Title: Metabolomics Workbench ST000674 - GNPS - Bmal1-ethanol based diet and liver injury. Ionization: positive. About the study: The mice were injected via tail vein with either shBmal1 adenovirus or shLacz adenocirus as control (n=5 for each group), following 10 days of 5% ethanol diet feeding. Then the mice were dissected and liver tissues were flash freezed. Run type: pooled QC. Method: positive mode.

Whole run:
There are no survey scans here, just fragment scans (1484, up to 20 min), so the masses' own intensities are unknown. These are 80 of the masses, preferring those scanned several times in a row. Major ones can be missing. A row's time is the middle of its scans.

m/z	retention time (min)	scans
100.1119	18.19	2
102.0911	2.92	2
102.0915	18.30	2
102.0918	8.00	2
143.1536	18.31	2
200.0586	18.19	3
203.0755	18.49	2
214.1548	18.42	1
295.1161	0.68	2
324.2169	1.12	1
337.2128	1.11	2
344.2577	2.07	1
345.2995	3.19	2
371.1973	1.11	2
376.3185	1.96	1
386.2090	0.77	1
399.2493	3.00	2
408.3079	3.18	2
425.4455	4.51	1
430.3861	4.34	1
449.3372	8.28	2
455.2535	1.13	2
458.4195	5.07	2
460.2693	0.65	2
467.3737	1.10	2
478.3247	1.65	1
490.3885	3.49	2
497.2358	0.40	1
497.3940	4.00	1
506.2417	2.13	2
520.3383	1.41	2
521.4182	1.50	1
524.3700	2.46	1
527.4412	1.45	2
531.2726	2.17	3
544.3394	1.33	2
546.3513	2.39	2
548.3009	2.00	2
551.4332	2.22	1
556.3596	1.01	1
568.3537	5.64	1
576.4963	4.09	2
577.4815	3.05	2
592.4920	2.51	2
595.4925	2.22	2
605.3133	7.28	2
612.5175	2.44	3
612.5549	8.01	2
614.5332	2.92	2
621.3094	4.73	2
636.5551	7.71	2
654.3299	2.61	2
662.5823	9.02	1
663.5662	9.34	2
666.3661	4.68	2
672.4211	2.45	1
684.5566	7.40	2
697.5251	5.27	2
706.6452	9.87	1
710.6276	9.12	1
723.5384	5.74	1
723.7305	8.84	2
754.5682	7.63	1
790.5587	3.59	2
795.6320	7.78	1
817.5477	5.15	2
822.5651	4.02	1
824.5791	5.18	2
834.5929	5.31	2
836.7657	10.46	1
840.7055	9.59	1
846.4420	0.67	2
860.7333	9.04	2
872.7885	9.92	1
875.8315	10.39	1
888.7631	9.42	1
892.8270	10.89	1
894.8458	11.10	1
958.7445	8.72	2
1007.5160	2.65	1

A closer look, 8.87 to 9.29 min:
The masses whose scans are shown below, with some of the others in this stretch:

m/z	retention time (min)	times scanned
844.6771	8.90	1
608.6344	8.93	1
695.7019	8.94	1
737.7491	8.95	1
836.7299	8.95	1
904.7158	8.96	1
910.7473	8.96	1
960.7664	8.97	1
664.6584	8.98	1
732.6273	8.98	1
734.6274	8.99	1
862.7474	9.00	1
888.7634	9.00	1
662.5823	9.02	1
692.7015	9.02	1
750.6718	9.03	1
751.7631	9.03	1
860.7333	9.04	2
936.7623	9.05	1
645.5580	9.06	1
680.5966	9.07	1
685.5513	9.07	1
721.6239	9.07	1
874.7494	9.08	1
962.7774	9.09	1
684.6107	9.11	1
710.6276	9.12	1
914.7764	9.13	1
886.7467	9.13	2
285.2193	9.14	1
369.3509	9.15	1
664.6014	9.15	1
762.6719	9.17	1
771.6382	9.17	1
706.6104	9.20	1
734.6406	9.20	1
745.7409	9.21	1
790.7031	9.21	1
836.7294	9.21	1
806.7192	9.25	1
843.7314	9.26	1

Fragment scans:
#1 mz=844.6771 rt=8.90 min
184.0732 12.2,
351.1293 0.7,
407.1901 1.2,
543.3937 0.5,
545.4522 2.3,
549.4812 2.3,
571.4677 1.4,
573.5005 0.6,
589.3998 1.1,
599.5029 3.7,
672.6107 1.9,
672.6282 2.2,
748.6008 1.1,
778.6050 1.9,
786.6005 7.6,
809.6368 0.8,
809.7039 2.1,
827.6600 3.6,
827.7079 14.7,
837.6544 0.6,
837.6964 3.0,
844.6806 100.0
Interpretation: [M+H]+ of PC 40:1, C48H94NO8P (rule-based lipid annotation).
Peak formulas, by exact mass:
  844.6806 C48H95NO8P+ (precursor)
  809.6368 C48H90O7P+ loss of H2O + NH3
  786.6005 C44H85NO8P+ loss of C4H10
  748.6008 C45H83NO5P+
  672.6282 C44H82NO3+
  573.5005 C34H70O4P+
  184.0732 C5H15NO4P+

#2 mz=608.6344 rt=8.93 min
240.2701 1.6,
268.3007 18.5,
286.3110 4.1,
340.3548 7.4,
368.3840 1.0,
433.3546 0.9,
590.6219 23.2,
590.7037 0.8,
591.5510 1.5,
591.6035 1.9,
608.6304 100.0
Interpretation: Ion C40H82NO2+, likely [M+H]+ of C40H81NO2; structure open. Likely class: Fatty Acyls.
Peak formulas, by exact mass:
  608.6304 C40H82NO2+ (precursor)
  590.6219 C40H80NO+ loss of H2O
  286.3110 C18H40NO+
  268.3007 C18H38N+

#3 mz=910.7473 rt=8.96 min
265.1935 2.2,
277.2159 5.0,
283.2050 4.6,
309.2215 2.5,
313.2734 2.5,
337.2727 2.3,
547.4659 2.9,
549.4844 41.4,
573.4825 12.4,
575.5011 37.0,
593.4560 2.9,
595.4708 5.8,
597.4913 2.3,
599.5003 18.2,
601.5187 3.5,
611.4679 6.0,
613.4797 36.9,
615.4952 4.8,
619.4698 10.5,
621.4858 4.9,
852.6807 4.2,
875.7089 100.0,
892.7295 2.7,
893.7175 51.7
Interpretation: Ion C57H100NO7+, likely [M+NH4]+ of C57H96O7; structure open.
Peak formulas, by exact mass:
  893.7175 C57H97O7+ loss of NH3
  875.7089 C57H95O6+ loss of H2O + NH3
  621.4858 C41H65O4+
  615.4952 C39H67O5+
  613.4797 C39H65O5+
  611.4679 C39H63O5+
  599.5003 C39H67O4+
  595.4708 C39H63O4+
  575.5011 C37H67O4+
  549.4844 C35H65O4+
  283.2050 C20H27O+
  277.2159 C18H29O2+

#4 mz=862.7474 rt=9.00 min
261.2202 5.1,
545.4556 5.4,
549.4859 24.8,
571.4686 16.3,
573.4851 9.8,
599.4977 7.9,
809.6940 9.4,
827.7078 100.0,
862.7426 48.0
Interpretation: Ion C53H100NO7+, likely [M+NH4]+ of C53H96O7; structure open.
Peak formulas, by exact mass:
  862.7426 C53H100NO7+ (precursor)
  827.7078 C53H95O6+ loss of H2O + NH3
  573.4851 C37H65O4+
  549.4859 C35H65O4+
  545.4556 C35H61O4+
  261.2202 C18H29O+

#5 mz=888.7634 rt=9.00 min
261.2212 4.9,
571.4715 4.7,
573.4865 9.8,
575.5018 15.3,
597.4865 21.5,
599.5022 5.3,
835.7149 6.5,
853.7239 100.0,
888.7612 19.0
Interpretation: Ion C55H102NO7+, likely [M+NH4]+ of C55H98O7; structure open.
Peak formulas, by exact mass:
  888.7612 C55H102NO7+ (precursor)
  853.7239 C55H97O6+ loss of H2O + NH3
  835.7149 C55H95O5+ loss of 2 H2O + NH3
  599.5022 C39H67O4+
  575.5018 C37H67O4+
  573.4865 C37H65O4+
  571.4715 C37H63O4+
  261.2212 C18H29O+

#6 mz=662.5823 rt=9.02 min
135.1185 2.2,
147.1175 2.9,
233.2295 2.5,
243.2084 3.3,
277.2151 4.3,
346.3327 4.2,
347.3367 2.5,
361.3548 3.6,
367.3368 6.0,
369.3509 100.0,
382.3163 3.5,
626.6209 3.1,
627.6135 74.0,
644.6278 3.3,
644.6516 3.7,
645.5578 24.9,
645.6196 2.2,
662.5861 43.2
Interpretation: Lipid: CE 18:4 (C45H72O2, [M+NH4]+). Double-bond position and branching are not determined.
Peak formulas, by exact mass:
  662.5861 C45H76NO2+ (precursor)
  645.5578 C45H73O2+ loss of NH3
  369.3509 C27H45+
  367.3368 C27H43+
  277.2151 C18H29O2+

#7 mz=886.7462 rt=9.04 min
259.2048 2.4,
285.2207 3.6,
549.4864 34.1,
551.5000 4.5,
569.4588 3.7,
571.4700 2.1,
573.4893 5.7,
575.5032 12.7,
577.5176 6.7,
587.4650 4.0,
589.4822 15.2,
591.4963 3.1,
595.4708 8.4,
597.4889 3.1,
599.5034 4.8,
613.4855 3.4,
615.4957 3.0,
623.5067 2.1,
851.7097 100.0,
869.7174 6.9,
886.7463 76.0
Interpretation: Ion formula probably C55H100NO7+.
Peak formulas, by exact mass:
  886.7463 C55H100NO7+ (precursor)
  851.7097 C55H95O6+ loss of H2O + NH3
  599.5034 C39H67O4+
  589.4822 C37H65O5+
  577.5176 C37H69O4+
  575.5032 C37H67O4+
  573.4893 C37H65O4+
  551.5000 C35H67O4+
  549.4864 C35H65O4+

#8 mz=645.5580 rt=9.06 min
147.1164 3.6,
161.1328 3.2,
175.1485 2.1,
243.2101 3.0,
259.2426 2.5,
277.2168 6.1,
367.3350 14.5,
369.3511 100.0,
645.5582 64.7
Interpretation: Appears at about the same time as scan 6, and together they fit one molecule, C45H72O2, as [M+NH4]+ there and [M+H]+ here. Tentatively the lipid CE 18:4 (C45H72O2, [M+H]+).
Peak formulas, by exact mass:
  645.5582 C45H73O2+ (precursor)
  369.3511 C27H45+
  367.3350 C27H43+
  277.2168 C18H29O2+

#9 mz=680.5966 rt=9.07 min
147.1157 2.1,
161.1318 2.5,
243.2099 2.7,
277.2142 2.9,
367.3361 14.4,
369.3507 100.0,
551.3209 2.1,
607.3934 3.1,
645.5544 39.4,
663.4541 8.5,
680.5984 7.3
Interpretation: Ion C45H78NO3+, likely [M+NH4]+ of C45H74O3; structure open.
Peak formulas, by exact mass:
  680.5984 C45H78NO3+ (precursor)
  369.3507 C27H45+
  367.3361 C27H43+

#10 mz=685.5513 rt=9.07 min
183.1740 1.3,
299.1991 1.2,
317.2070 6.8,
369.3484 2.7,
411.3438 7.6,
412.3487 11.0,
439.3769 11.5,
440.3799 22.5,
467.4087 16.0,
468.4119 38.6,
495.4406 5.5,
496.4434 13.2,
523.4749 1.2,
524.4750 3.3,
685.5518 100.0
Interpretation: Comes out with scan 9, and together they fit one molecule, C45H74O3, as [M+NH4]+ there and [M+Na]+ here. So this ion is probably C45H74NaO3+.

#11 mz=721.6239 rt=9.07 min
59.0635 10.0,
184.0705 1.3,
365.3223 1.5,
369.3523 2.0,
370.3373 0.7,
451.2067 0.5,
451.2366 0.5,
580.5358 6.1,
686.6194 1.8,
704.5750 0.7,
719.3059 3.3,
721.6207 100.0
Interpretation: The ion is C47H81N2O3+. This ion alone may not settle the call.

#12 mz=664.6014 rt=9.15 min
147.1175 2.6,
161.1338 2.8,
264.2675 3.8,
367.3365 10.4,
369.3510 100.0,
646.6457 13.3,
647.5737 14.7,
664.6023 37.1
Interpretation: CE 18:3, C45H74O2, [M+NH4]+; cholesteryl ester by its class-specific fragments. The chain is known only by its carbons and double bonds.
Peak formulas, by exact mass:
  664.6023 C45H78NO2+ (precursor)
  647.5737 C45H75O2+ loss of NH3
  369.3510 C27H45+
  367.3365 C27H43+

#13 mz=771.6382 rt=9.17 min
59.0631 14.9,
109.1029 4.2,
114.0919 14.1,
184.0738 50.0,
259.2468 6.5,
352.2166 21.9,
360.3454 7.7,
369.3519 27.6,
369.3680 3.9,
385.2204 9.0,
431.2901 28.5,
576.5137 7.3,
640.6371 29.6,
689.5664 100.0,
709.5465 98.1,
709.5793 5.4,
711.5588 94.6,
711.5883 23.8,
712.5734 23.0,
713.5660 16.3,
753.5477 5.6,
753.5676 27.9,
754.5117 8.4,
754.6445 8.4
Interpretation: sphingomyelin; SM 39:2;O2; C44H87N2O6P; [M+H]+.
Peak formulas, by exact mass:
  711.5588 C41H78NO6P+•
  689.5664 C43H78O4P+
  431.2901 C23H44O5P+
  369.3519 C27H45+
  360.3454 C21H46NO3+
  184.0738 C5H15NO4P+
  114.0919 C6H12NO+

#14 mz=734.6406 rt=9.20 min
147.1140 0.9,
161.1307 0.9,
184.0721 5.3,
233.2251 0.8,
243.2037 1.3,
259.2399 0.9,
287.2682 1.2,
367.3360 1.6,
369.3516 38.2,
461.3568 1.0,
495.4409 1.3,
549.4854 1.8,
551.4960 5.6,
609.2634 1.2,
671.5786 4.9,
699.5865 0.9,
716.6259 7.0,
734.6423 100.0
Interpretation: Ion formula probably C49H84NO3+.
Peak formulas, by exact mass:
  734.6423 C49H84NO3+ (precursor)
  671.5786 C47H75O2+
  369.3516 C27H45+
  367.3360 C27H43+
Possible structures for C49H80O3 [M+NH4]+ (probability):
  CCCCCc1oc(C=CCCCCCCCCC(=O)OC2CCC3(C)C(=CCC4C3CCC3(C)C(C(C)CCCC(C)C)CCC43)C2)c(C)c1C, p=0.21
  something else, p=0.79

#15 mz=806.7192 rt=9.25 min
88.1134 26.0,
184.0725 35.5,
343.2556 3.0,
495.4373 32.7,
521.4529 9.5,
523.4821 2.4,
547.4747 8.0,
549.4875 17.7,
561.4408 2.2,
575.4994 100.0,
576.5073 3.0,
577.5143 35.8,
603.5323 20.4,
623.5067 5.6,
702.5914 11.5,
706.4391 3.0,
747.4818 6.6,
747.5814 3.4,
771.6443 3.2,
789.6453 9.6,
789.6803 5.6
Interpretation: Formula only (level 4): ion C50H96NO6+; adduct uncertain.
Peak formulas, by exact mass:
  603.5323 C39H71O4+
  549.4875 C35H65O4+
  547.4747 C35H63O4+

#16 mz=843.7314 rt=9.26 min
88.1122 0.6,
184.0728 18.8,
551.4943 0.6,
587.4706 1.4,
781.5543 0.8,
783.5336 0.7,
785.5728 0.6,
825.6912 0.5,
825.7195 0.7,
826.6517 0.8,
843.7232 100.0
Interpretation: SM 44:1;O2, C49H99N2O6P, [M+H]+; sphingomyelin by its class-specific fragments.
Peak formulas, by exact mass:
  843.7232 C49H100N2O6P+ (precursor)
  184.0728 C5H15NO4P+

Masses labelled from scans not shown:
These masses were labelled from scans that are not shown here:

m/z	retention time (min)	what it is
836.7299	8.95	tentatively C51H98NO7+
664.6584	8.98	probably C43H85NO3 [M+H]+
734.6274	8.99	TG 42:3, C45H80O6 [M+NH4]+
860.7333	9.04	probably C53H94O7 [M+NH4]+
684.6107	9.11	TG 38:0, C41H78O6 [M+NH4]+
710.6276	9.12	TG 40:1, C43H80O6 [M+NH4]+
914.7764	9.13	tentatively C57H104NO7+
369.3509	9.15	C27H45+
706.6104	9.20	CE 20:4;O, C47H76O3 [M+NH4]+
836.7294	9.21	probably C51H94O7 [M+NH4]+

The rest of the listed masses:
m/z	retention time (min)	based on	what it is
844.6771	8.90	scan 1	PC 40:1, C48H94NO8P [M+H]+
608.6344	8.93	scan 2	probably C40H81NO2 [M+H]+
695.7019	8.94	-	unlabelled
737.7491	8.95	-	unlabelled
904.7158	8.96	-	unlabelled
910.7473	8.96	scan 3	probably C57H96O7 [M+NH4]+
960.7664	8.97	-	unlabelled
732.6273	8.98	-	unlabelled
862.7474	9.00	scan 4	probably C53H96O7 [M+NH4]+
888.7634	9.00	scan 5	probably C55H98O7 [M+NH4]+
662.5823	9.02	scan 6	CE 18:4, C45H72O2 [M+NH4]+
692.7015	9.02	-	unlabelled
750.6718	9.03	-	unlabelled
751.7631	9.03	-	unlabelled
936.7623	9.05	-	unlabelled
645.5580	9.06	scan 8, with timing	probably [M+H]+ of the molecule that gives 662.5823 (CE 18:4)
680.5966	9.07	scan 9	probably C45H74O3 [M+NH4]+
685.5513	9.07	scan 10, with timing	probably [M+Na]+ of the molecule that gives 680.5966 (C45H74O3)
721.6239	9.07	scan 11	probably C47H81N2O3+
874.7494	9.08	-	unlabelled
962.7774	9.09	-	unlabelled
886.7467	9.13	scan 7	tentatively C55H100NO7+
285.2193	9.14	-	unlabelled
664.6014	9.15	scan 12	CE 18:3, C45H74O2 [M+NH4]+
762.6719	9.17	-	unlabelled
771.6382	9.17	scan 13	SM 39:2;O2, C44H87N2O6P [M+H]+
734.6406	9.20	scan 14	tentatively C49H84NO3+
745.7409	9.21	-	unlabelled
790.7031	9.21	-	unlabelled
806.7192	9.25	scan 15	C50H96NO6+
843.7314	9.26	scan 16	SM 44:1;O2, C49H99N2O6P [M+H]+

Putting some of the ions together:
- At 9.02 min, 2 masses probably come from one molecule, CE 18:4 (C45H72O2): 662.5823 [M+NH4]+ and 645.5580 [M+H]+.
- At 9.07 min, 2 masses probably come from one molecule, C45H74O3: 680.5966 [M+NH4]+ and 685.5513 [M+Na]+.